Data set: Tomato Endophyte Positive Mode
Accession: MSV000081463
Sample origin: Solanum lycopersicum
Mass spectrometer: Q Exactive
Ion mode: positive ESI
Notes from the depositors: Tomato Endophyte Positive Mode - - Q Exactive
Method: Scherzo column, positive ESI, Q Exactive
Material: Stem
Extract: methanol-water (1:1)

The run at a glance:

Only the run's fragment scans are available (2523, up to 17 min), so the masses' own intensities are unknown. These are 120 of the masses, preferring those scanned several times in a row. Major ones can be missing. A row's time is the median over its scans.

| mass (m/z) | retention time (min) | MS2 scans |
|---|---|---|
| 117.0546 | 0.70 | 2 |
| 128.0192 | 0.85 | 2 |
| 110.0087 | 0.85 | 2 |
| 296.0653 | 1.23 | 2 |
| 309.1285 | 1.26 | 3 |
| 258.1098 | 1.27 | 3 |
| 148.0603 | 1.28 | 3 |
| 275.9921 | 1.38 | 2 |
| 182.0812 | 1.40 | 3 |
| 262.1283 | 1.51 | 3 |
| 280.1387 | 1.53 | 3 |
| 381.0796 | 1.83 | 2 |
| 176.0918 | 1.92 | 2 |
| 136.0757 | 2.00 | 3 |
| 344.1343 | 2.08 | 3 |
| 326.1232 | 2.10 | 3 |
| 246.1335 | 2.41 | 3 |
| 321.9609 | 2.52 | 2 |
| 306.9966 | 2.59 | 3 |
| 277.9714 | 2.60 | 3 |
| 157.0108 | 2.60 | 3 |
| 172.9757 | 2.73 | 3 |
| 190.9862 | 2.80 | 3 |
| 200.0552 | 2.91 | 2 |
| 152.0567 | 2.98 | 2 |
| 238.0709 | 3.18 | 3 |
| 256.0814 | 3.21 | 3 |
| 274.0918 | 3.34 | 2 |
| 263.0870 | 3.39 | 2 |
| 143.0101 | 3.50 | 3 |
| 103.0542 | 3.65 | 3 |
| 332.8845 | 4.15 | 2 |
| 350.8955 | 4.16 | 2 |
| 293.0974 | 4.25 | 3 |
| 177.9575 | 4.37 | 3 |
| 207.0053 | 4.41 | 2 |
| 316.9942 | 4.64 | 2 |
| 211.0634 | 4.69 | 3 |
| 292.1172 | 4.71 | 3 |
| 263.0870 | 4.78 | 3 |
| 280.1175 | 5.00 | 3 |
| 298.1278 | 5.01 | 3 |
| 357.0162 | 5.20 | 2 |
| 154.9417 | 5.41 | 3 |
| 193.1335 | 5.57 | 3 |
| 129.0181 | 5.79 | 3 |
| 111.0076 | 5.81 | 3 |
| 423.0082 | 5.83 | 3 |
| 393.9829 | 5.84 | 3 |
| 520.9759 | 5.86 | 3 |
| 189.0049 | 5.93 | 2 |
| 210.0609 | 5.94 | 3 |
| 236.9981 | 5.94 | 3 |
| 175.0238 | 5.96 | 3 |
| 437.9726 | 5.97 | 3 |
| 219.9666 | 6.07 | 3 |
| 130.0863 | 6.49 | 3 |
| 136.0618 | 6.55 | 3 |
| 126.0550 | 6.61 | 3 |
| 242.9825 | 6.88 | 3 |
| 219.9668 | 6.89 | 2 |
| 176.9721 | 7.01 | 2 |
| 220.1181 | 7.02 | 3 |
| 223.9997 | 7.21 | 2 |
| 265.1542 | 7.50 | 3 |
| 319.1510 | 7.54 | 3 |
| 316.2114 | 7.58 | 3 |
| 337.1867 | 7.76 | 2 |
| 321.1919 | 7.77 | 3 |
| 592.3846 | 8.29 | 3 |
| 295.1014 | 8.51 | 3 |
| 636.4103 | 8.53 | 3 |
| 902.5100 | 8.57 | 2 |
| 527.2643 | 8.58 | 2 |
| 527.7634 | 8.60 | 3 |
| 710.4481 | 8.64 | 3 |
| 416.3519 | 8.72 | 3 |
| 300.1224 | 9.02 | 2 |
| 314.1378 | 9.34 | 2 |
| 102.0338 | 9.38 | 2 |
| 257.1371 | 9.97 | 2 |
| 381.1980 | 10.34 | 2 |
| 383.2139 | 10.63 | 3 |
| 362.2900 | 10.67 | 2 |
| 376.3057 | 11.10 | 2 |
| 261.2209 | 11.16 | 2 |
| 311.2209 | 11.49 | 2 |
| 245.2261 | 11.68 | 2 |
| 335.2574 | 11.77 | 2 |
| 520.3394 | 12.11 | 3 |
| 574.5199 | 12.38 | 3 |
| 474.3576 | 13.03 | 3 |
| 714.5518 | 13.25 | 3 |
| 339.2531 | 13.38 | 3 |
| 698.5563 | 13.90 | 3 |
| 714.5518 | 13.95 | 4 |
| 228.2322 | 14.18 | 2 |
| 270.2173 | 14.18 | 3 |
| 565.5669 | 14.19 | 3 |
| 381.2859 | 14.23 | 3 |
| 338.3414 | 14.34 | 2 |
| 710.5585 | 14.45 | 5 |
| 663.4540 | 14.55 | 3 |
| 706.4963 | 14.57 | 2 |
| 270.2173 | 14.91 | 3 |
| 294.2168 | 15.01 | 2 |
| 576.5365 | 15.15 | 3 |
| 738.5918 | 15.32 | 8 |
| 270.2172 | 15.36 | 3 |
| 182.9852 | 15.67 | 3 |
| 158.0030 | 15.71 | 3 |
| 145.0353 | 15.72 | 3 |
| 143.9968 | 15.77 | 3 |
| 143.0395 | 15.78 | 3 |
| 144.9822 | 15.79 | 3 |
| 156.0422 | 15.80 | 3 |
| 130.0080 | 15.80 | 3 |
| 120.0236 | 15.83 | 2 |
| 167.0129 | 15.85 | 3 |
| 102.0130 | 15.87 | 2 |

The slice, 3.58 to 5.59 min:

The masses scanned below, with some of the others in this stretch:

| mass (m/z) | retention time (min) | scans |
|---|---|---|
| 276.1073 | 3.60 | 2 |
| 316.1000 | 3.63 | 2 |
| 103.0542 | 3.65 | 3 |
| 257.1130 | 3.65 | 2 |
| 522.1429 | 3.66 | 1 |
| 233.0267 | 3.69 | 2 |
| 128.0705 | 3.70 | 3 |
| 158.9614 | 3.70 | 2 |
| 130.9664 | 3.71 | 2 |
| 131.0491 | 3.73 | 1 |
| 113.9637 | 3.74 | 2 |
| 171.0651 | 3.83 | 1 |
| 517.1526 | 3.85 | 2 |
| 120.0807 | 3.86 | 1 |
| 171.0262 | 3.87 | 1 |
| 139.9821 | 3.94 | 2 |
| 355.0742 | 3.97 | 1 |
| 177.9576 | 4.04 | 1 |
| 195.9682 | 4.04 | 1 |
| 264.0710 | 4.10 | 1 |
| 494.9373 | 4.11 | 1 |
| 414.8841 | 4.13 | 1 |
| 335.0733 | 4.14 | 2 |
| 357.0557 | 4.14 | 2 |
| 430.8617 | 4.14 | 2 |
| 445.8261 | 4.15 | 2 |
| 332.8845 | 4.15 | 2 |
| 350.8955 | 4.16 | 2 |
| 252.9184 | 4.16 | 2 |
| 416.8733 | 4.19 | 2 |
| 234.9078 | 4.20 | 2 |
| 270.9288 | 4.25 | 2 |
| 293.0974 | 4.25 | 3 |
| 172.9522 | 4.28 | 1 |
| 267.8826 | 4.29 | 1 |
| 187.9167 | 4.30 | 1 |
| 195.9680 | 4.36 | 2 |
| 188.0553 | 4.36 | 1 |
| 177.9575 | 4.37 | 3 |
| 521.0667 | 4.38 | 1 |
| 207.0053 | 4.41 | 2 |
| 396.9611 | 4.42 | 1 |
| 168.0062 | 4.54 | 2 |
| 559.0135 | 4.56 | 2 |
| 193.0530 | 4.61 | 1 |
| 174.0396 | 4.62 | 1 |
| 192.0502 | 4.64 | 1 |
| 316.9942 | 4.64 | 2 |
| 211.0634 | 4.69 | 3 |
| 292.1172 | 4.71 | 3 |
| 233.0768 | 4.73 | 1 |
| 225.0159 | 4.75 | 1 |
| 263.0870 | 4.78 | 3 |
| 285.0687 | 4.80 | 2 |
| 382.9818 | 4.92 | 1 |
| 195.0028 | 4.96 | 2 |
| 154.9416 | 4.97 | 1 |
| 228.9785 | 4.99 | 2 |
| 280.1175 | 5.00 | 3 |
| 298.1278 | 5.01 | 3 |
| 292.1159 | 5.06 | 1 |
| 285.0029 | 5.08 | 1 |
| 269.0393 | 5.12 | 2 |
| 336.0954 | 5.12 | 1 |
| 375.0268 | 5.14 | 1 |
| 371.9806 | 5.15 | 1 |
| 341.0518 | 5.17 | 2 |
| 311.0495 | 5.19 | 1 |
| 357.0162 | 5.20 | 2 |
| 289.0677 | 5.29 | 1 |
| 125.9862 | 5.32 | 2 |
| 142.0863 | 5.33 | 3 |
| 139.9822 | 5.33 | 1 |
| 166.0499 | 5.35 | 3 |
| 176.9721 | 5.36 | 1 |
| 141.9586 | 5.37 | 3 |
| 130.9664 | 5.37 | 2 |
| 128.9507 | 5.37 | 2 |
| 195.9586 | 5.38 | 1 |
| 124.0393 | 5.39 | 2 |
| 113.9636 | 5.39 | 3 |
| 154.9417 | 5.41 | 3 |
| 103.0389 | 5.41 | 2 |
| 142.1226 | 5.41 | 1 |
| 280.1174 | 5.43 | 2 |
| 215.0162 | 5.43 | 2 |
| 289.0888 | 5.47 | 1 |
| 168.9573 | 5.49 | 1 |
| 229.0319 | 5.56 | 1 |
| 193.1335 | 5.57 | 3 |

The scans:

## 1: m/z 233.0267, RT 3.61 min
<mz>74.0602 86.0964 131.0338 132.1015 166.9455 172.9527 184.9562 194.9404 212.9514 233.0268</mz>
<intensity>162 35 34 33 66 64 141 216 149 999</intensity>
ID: Reads as inorganic or metal-containing ion.

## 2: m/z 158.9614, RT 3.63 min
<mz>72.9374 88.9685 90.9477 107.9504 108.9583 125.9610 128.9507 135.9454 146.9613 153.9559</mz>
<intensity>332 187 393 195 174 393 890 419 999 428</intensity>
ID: Reads as salt cluster ion.

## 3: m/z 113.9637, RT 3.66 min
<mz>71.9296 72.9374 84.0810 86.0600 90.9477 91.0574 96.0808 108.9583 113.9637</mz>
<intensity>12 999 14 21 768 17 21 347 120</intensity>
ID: Probably not a sample metabolite as such: iron adduct ion, FeC2H4NO+.

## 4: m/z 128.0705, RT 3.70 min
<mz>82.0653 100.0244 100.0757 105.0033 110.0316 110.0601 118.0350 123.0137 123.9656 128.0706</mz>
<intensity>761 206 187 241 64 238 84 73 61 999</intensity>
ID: The ion is C6H10NO2+.
Peak formulas, by exact mass:
  128.0706 C6H10NO2+ (precursor)
  110.0601 C6H8NO+ (loss of H2O)
  100.0757 C5H10NO+ (loss of CO)
  82.0653 C5H8N+ (loss of CH2O2)

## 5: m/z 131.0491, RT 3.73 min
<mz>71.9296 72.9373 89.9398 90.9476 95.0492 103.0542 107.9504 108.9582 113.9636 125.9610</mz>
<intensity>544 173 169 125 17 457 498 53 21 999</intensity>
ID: Tentatively Cinnamic acid, O=C(O)C=Cc1ccccc1 (C9H8O2, [M+H-H2O]+). Much of the strong signal is not assigned to this ion.

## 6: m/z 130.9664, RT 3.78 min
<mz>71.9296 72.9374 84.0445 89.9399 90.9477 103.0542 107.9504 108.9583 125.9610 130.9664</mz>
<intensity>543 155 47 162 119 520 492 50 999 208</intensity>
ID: Reads as inorganic or metal-containing ion.

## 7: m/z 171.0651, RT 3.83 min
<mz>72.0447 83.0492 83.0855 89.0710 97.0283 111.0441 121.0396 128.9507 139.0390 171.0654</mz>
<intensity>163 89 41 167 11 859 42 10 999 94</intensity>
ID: Ion C8H11O4+, likely [M+H]+ of C8H10O4; structure open.
Peak formulas, by exact mass:
  171.0654 C8H11O4+ (precursor)
  139.0390 C7H7O3+ (loss of CH4O)
  111.0441 C6H7O2+ (loss of C2H4O2)
  83.0855 C6H11+ (loss of C2O4)
  83.0492 C5H7O+ (loss of C3H4O3)

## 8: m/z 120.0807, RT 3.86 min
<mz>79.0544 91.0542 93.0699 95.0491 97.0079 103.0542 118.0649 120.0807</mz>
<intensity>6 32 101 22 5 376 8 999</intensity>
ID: The ion is C8H10N+.
Peak formulas, by exact mass:
  120.0807 C8H10N+ (precursor)
  103.0542 C8H7+ (loss of NH3)
  93.0699 C7H9+ (loss of HCN)
  91.0542 C7H7+ (loss of CH3N)

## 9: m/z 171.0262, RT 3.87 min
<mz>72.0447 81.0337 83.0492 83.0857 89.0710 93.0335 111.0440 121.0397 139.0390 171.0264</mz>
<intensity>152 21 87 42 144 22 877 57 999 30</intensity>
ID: Tentative composition C5H8NaO5+. This scan alone may not settle the call. Much of the strong signal is not assigned to this ion.

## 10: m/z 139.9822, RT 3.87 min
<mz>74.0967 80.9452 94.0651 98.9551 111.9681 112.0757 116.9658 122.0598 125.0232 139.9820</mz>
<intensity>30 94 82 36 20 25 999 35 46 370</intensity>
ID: Reads as inorganic or metal-containing ion.

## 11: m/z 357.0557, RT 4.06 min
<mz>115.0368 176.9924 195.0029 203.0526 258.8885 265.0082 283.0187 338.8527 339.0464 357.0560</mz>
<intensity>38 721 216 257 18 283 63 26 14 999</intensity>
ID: Ion C9H19NaO11P+, likely [M+Na]+ of C9H19O11P; structure open.
Possible structures for C9H19O11P [M+Na]+ (probability):
  40% Glycerylphosphoinositol, O=P(O)(OCC(O)CO)OC1C(O)C(O)C(O)C(O)C1O
  5% O=P(O)(OC(CO)CO)OC1C(O)C(O)C(O)C(O)C1O (in silico)
  4% O=P(O)(OCC(O)CO)OC1OC(CO)C(O)C(O)C1O
  51% something else
Peak formulas, by exact mass:
  357.0560 C9H19NaO11P+ (precursor)
  283.0187 C6H13NaO9P+ (loss of C3H6O2)
  265.0082 C6H11NaO8P+ (loss of C3H8O3)
  203.0526 C6H12NaO6+
  195.0029 C3H9NaO6P+
  176.9924 C3H7NaO5P+
  115.0368 C3H8NaO3+

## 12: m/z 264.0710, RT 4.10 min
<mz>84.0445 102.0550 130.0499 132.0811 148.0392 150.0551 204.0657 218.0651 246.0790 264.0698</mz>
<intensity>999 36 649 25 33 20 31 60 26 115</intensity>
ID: Ion C9H14NO8+, likely [M+H]+ of C9H13NO8; structure open.
Peak formulas, by exact mass:
  264.0698 C9H14NO8+ (precursor)
  218.0651 C8H12NO6+ (loss of CH2O2)
  130.0499 C5H8NO3+
  84.0445 C4H6NO+

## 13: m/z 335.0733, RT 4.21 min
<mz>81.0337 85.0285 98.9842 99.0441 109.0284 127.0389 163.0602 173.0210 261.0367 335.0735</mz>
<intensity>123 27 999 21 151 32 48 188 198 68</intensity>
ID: Comes out with scan 11, and the two masses fit one molecule, C9H19O11P, as [M+Na]+ there and [M+H]+ here. So this ion is probably C9H20O11P+.
Possible structures for C9H19O11P [M+H]+ (probability):
  39% Glycerylphosphoinositol, O=P(O)(OCC(O)CO)OC1C(O)C(O)C(O)C(O)C1O
  4% O=P(O)(OCC(O)CO)OC1OC(CO)C(O)C(O)C1O
  3% O=P(O)(OC(CO)CO)OC1C(O)C(O)C(O)C(O)C1O (in silico)
  54% something else
Peak formulas, by exact mass:
  335.0735 C9H20O11P+ (precursor)
  261.0367 C6H14O9P+ (loss of C3H6O2)
  173.0210 C3H10O6P+
  163.0602 C6H11O5+
  109.0284 C6H5O2+
  98.9842 H4O4P+
  81.0337 C5H5O+

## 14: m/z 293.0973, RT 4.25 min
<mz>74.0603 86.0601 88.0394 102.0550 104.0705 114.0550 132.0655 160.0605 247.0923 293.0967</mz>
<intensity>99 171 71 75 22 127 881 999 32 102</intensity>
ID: Level 2: EDTA | C10H16N2O8 | [M+H]+ | OC(=O)CN(CCN(CC(=O)O)CC(=O)O)CC(=O)O.
Peak formulas, by exact mass:
  293.0967 C10H17N2O8+ (precursor)
  247.0923 C9H15N2O6+ (loss of CH2O2)
  160.0605 C6H10NO4+
  132.0655 C5H10NO3+
  114.0550 C5H8NO2+
  104.0705 C4H10NO2+
  102.0550 C4H8NO2+
  88.0394 C3H6NO2+
  86.0601 C4H8NO+
  74.0603 C3H8NO+

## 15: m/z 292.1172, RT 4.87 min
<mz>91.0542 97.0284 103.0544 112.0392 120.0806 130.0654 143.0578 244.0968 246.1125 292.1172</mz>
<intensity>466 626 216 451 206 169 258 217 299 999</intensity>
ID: Tentative composition C15H18NO5+.
Peak formulas, by exact mass:
  292.1172 C15H18NO5+ (precursor)
  246.1125 C14H16NO3+ (loss of CH2O2)
  244.0968 C14H14NO3+ (loss of CH4O2)
  130.0654 C9H8N+
  120.0806 C8H10N+
  112.0392 C5H6NO2+
  103.0544 C8H7+
  97.0284 C5H5O2+
  91.0542 C7H7+

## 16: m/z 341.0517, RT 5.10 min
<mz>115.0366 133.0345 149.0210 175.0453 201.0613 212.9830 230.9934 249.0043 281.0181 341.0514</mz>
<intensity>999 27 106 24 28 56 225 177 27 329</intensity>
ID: Likely O=S(=O)(O)CC1OC(OCC(O)CO)C(O)C(O)C1O or a close isomer (C9H18O10S, [M+Na]+).
Peak formulas, by exact mass:
  341.0514 C9H18NaO10S+ (precursor)
  249.0043 C6H10NaO7S+ (loss of C3H8O3)
  115.0366 C3H8NaO3+

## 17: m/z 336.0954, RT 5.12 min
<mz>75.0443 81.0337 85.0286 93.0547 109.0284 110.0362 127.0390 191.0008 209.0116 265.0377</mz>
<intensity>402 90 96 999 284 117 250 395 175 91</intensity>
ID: Appears at about the same time as scan 16, and together they fit one molecule, C9H18O10S, as [M+Na]+ there and [M+NH4]+ here. Tentatively O=S(=O)(O)CC1OC(OCC(O)CO)C(O)C(O)C1O or a related isomer (C9H18O10S, [M+NH4]+).
Peak formulas, by exact mass:
  265.0377 C9H13O7S+
  209.0116 C6H9O6S+
  191.0008 C6H7O5S+
  127.0390 C6H7O3+
  110.0362 C6H6O2+•
  109.0284 C6H5O2+
  93.0547 C3H9O3+
  85.0286 C4H5O2+
  81.0337 C5H5O+
  75.0443 C3H7O2+

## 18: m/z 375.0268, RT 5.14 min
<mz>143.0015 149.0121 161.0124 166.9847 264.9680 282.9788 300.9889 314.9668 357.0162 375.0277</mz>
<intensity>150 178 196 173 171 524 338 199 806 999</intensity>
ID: Reads as metal adduct ion.

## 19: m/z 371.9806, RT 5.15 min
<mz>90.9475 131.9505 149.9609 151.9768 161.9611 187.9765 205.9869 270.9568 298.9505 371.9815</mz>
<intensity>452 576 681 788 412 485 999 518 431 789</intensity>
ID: Reads as inorganic or metal-containing ion.

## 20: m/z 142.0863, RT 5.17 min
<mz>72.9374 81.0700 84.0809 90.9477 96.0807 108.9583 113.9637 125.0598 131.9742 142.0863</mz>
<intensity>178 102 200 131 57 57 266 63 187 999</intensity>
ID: Tentative composition C7H12NO2+.

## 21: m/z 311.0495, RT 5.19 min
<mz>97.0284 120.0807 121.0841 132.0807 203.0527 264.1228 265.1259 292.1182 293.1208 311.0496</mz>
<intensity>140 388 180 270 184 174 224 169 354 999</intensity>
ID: Low-mass fragments fit 97.0284 C5H5O2+.

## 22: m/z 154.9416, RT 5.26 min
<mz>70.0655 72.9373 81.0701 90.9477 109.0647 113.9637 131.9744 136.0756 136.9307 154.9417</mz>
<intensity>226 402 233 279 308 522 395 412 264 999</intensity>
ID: Neutral losses: H2O to 136.9307.

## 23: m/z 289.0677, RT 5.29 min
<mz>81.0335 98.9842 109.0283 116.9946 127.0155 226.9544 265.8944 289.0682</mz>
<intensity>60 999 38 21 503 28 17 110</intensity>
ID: Ion C8H18O9P+, likely [M+H]+ of C8H17O9P; structure open.
Possible structures for C8H17O9P [M+H]+ (probability):
  46% ethyl (2,3,4,5,6-pentahydroxycyclohexyl) hydrogen phosphate, CCOP(=O)(O)OC1C(O)C(O)C(O)C(O)C1O
  54% something else
Peak formulas, by exact mass:
  289.0682 C8H18O9P+ (precursor)
  127.0155 C2H8O4P+
  98.9842 H4O4P+
  81.0335 C5H5O+

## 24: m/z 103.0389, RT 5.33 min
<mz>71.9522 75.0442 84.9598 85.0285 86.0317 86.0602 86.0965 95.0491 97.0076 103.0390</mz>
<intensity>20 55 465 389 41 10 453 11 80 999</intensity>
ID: Neutral losses: H2O to 85.0285, CO to 75.0442. Low-mass fragments fit 85.0285 C4H5O2+, 75.0442 C3H7O2+.

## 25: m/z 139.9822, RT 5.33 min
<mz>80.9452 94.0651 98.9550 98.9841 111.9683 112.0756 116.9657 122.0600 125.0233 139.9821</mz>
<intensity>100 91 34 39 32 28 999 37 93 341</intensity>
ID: Reads as inorganic or metal-containing ion.

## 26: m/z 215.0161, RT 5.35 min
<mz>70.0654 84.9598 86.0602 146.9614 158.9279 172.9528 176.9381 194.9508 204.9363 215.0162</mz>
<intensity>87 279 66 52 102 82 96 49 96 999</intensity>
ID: Reads as inorganic or metal-containing ion.

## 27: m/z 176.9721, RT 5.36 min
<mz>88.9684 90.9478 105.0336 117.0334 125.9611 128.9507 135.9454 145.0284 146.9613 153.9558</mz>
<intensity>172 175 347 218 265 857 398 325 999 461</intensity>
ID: Reads as inorganic or metal-containing ion.

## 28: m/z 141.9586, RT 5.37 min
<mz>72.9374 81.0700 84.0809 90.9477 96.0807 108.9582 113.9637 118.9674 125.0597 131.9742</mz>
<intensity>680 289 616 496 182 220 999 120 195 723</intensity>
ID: Reads as inorganic or metal-containing ion.

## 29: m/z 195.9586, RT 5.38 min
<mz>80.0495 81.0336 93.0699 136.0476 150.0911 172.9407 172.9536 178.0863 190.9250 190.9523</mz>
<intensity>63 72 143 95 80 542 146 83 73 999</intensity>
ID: Unknown.

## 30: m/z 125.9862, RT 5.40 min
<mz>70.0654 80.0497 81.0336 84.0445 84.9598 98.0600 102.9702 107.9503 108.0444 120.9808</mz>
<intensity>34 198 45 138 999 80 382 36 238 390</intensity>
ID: Probably not a sample metabolite as such: calcium adduct ion, CaC3H4NO2+.

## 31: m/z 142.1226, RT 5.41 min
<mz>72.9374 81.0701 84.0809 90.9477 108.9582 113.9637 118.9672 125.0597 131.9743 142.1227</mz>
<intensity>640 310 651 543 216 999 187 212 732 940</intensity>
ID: Ion C8H16NO+, likely [M+H]+ of C8H15NO; structure open.

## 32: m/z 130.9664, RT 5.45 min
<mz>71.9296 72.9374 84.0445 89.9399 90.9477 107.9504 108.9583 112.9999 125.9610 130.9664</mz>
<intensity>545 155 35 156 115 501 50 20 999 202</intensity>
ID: Reads as inorganic or metal-containing ion.

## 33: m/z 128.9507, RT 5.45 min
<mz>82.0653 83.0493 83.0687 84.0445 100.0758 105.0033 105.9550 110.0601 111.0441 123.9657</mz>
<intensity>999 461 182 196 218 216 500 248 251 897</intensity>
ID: Not annotated.

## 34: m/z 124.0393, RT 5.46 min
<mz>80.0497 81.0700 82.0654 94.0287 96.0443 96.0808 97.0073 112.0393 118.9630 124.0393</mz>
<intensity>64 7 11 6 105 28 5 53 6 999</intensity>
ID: Ion C6H6NO2+, likely [M+H]+ of C6H5NO2; structure open.
Peak formulas, by exact mass:
  124.0393 C6H6NO2+ (precursor)
  96.0443 C5H6NO+ (loss of CO)
  94.0287 C5H4NO+ (loss of CH2O)
  80.0497 C5H6N+ (loss of CO2)

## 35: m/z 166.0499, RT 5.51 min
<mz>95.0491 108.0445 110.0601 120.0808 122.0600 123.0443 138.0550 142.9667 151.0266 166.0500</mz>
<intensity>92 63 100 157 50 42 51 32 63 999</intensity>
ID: Ion C8H8NO3+, likely [M+H]+ of C8H7NO3; structure open.
Possible structures for C8H7NO3 [M+H]+ (probability):
  46% Coixol, COc1ccc2nc(O)oc2c1
  11% 5-methoxy-3H-1,3-benzoxazol-2-one, COc1ccc2oc(=O)[nH]c2c1
  43% something else
Peak formulas, by exact mass:
  166.0500 C8H8NO3+ (precursor)
  151.0266 C7H5NO3+•
  138.0550 C7H8NO2+ (loss of CO)
  123.0443 C7H7O2+ (loss of HNCO)
  122.0600 C7H8NO+ (loss of CO2)
  110.0601 C6H8NO+ (loss of C2O2)
  108.0445 C6H6NO+ (loss of C2H2O2)
  95.0491 C6H7O+ (loss of C2HNO2)

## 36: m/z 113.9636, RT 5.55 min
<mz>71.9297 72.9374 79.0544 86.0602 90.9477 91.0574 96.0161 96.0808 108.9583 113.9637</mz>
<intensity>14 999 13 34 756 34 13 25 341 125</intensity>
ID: Probably not a sample metabolite as such: iron adduct ion, FeC2H4NO+.

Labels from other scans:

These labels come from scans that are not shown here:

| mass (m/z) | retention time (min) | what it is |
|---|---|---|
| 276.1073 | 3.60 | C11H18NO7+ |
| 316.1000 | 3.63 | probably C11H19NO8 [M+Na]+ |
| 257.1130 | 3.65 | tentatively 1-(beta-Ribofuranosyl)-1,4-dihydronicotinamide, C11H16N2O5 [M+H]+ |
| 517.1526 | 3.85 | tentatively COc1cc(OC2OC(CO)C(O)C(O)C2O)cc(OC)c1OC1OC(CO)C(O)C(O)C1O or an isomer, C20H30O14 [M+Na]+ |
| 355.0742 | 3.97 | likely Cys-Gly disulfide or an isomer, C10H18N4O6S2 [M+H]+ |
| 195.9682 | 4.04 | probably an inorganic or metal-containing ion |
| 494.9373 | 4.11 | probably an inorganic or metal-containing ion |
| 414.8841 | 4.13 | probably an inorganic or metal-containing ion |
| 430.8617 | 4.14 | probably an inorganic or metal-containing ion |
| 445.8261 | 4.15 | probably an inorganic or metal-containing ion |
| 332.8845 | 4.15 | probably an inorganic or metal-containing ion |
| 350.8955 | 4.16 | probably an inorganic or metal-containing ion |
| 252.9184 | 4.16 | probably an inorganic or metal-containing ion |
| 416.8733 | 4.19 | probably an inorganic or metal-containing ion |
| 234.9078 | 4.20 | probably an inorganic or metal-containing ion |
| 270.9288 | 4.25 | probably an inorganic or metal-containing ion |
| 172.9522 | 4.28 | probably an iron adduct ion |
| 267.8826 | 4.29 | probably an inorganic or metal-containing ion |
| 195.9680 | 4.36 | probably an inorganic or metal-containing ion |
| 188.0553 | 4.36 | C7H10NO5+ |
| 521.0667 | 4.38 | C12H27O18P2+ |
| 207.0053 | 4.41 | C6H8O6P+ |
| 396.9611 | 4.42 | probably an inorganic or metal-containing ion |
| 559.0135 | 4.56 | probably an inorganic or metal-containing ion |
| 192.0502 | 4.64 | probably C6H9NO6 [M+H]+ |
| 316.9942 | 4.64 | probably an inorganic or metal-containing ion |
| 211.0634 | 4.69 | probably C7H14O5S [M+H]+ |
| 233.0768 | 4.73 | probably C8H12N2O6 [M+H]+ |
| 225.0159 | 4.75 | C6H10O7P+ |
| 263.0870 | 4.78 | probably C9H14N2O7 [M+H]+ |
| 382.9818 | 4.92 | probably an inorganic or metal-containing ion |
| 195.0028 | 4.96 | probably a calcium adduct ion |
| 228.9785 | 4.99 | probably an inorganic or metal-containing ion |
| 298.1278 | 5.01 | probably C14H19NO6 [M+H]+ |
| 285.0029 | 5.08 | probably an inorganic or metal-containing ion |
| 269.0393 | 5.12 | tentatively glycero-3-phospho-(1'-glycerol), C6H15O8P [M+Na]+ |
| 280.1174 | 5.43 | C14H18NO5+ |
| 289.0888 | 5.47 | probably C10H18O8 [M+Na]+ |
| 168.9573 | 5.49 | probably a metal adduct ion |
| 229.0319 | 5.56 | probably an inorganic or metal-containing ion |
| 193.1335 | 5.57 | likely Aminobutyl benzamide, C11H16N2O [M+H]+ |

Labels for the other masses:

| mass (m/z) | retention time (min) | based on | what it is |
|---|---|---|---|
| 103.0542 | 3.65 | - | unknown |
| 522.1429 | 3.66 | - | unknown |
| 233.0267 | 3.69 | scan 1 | probably an inorganic or metal-containing ion |
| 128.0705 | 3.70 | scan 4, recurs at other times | C6H10NO2+ (perhaps background, or a peak's tail) |
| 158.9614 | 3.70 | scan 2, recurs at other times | probably a salt cluster ion (perhaps background, or a peak's tail) |
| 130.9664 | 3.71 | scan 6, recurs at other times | probably an inorganic or metal-containing ion (perhaps background, or a peak's tail) |
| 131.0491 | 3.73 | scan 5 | tentatively Cinnamic acid, C9H8O2 [M+H-H2O]+ (the spectrum may be mixed) |
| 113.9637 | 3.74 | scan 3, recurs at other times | probably an iron adduct ion (perhaps background, or a peak's tail) |
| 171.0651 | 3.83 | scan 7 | probably C8H10O4 [M+H]+ |
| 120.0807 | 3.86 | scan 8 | C8H10N+ |
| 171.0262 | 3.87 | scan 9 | tentatively C5H8NaO5+ (the spectrum may be mixed) |
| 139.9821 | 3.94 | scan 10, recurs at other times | probably an inorganic or metal-containing ion (perhaps background, or a peak's tail) |
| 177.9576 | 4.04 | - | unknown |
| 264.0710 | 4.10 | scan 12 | probably C9H13NO8 [M+H]+ |
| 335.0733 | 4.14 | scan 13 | probably C9H19O11P [M+H]+ |
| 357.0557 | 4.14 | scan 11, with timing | probably [M+Na]+ of the molecule that gives 335.0733 (C9H19O11P) |
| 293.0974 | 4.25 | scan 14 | putatively EDTA, C10H16N2O8 [M+H]+, usually a lab contaminant |
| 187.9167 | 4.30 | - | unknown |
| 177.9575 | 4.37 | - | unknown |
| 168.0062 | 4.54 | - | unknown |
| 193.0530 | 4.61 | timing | probably [M+H-H2O]+ of the molecule that gives 211.0634 (C7H14O5S) |
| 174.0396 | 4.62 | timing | probably [M+H-H2O]+ of the molecule that gives 192.0502 (C6H9NO6) |
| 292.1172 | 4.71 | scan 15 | tentatively C15H18NO5+ |
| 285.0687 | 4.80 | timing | probably [M+Na]+ of the molecule that gives 263.0870 (C9H14N2O7) |
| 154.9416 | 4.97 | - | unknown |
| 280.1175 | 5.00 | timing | probably [M+H-H2O]+ of the molecule that gives 298.1278 (C14H19NO6) |
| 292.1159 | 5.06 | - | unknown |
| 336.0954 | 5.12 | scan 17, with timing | probably [M+NH4]+ of the molecule that gives 341.0518 (likely O=S(=O)(O)CC1OC(OCC(O)CO)C(O)C(O)C1O or an isomer) |
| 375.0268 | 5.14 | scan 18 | probably a metal adduct ion |
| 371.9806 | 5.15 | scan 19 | probably an inorganic or metal-containing ion |
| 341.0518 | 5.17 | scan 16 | likely O=S(=O)(O)CC1OC(OCC(O)CO)C(O)C(O)C1O or an isomer, C9H18O10S [M+Na]+ |
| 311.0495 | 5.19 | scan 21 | unknown |
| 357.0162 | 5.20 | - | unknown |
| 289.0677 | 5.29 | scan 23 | probably C8H17O9P [M+H]+ |
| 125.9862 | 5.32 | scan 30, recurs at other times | probably a calcium adduct ion (perhaps background, or a peak's tail) |
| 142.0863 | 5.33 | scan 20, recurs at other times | tentatively C7H12NO2+ (perhaps background, or a peak's tail) |
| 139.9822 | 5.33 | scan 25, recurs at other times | probably an inorganic or metal-containing ion (perhaps background, or a peak's tail) |
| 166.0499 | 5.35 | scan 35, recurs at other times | probably C8H7NO3 [M+H]+ (perhaps background, or a peak's tail) |
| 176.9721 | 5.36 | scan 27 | probably an inorganic or metal-containing ion |
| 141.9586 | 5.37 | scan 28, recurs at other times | probably an inorganic or metal-containing ion (perhaps background, or a peak's tail) |
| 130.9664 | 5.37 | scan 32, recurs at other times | probably an inorganic or metal-containing ion (perhaps background, or a peak's tail) |
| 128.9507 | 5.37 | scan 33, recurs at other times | unknown (perhaps background, or a peak's tail) |
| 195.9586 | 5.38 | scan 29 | unknown |
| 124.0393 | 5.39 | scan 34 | probably C6H5NO2 [M+H]+ |
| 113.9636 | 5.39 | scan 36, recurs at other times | probably an iron adduct ion (perhaps background, or a peak's tail) |
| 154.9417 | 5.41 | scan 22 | unknown |
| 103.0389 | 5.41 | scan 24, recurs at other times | unknown (perhaps background, or a peak's tail) |
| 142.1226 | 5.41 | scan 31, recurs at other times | probably C8H15NO [M+H]+ (perhaps background, or a peak's tail) |
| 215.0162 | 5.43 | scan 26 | probably an inorganic or metal-containing ion |

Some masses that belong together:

- At 4.14 min, 2 masses probably come from one molecule, C9H19O11P: 335.0733 [M+H]+ and 357.0557 [M+Na]+.
- At 4.64 min, 2 masses probably come from one molecule, C6H9NO6: 192.0502 [M+H]+ and 174.0396 [M+H-H2O]+.
- At 4.69 min, 2 masses probably come from one molecule, C7H14O5S: 211.0634 [M+H]+ and 193.0530 [M+H-H2O]+.
- At 4.78 min, 2 masses probably come from one molecule, C9H14N2O7: 263.0870 [M+H]+ and 285.0687 [M+Na]+.
- At 5.01 min, 2 masses probably come from one molecule, C14H19NO6: 298.1278 [M+H]+ and 280.1175 [M+H-H2O]+.
- At 5.17 min, 2 masses probably come from one molecule, likely O=S(=O)(O)CC1OC(OCC(O)CO)C(O)C(O)C1O or an isomer (C9H18O10S): 341.0518 [M+Na]+ and 336.0954 [M+NH4]+.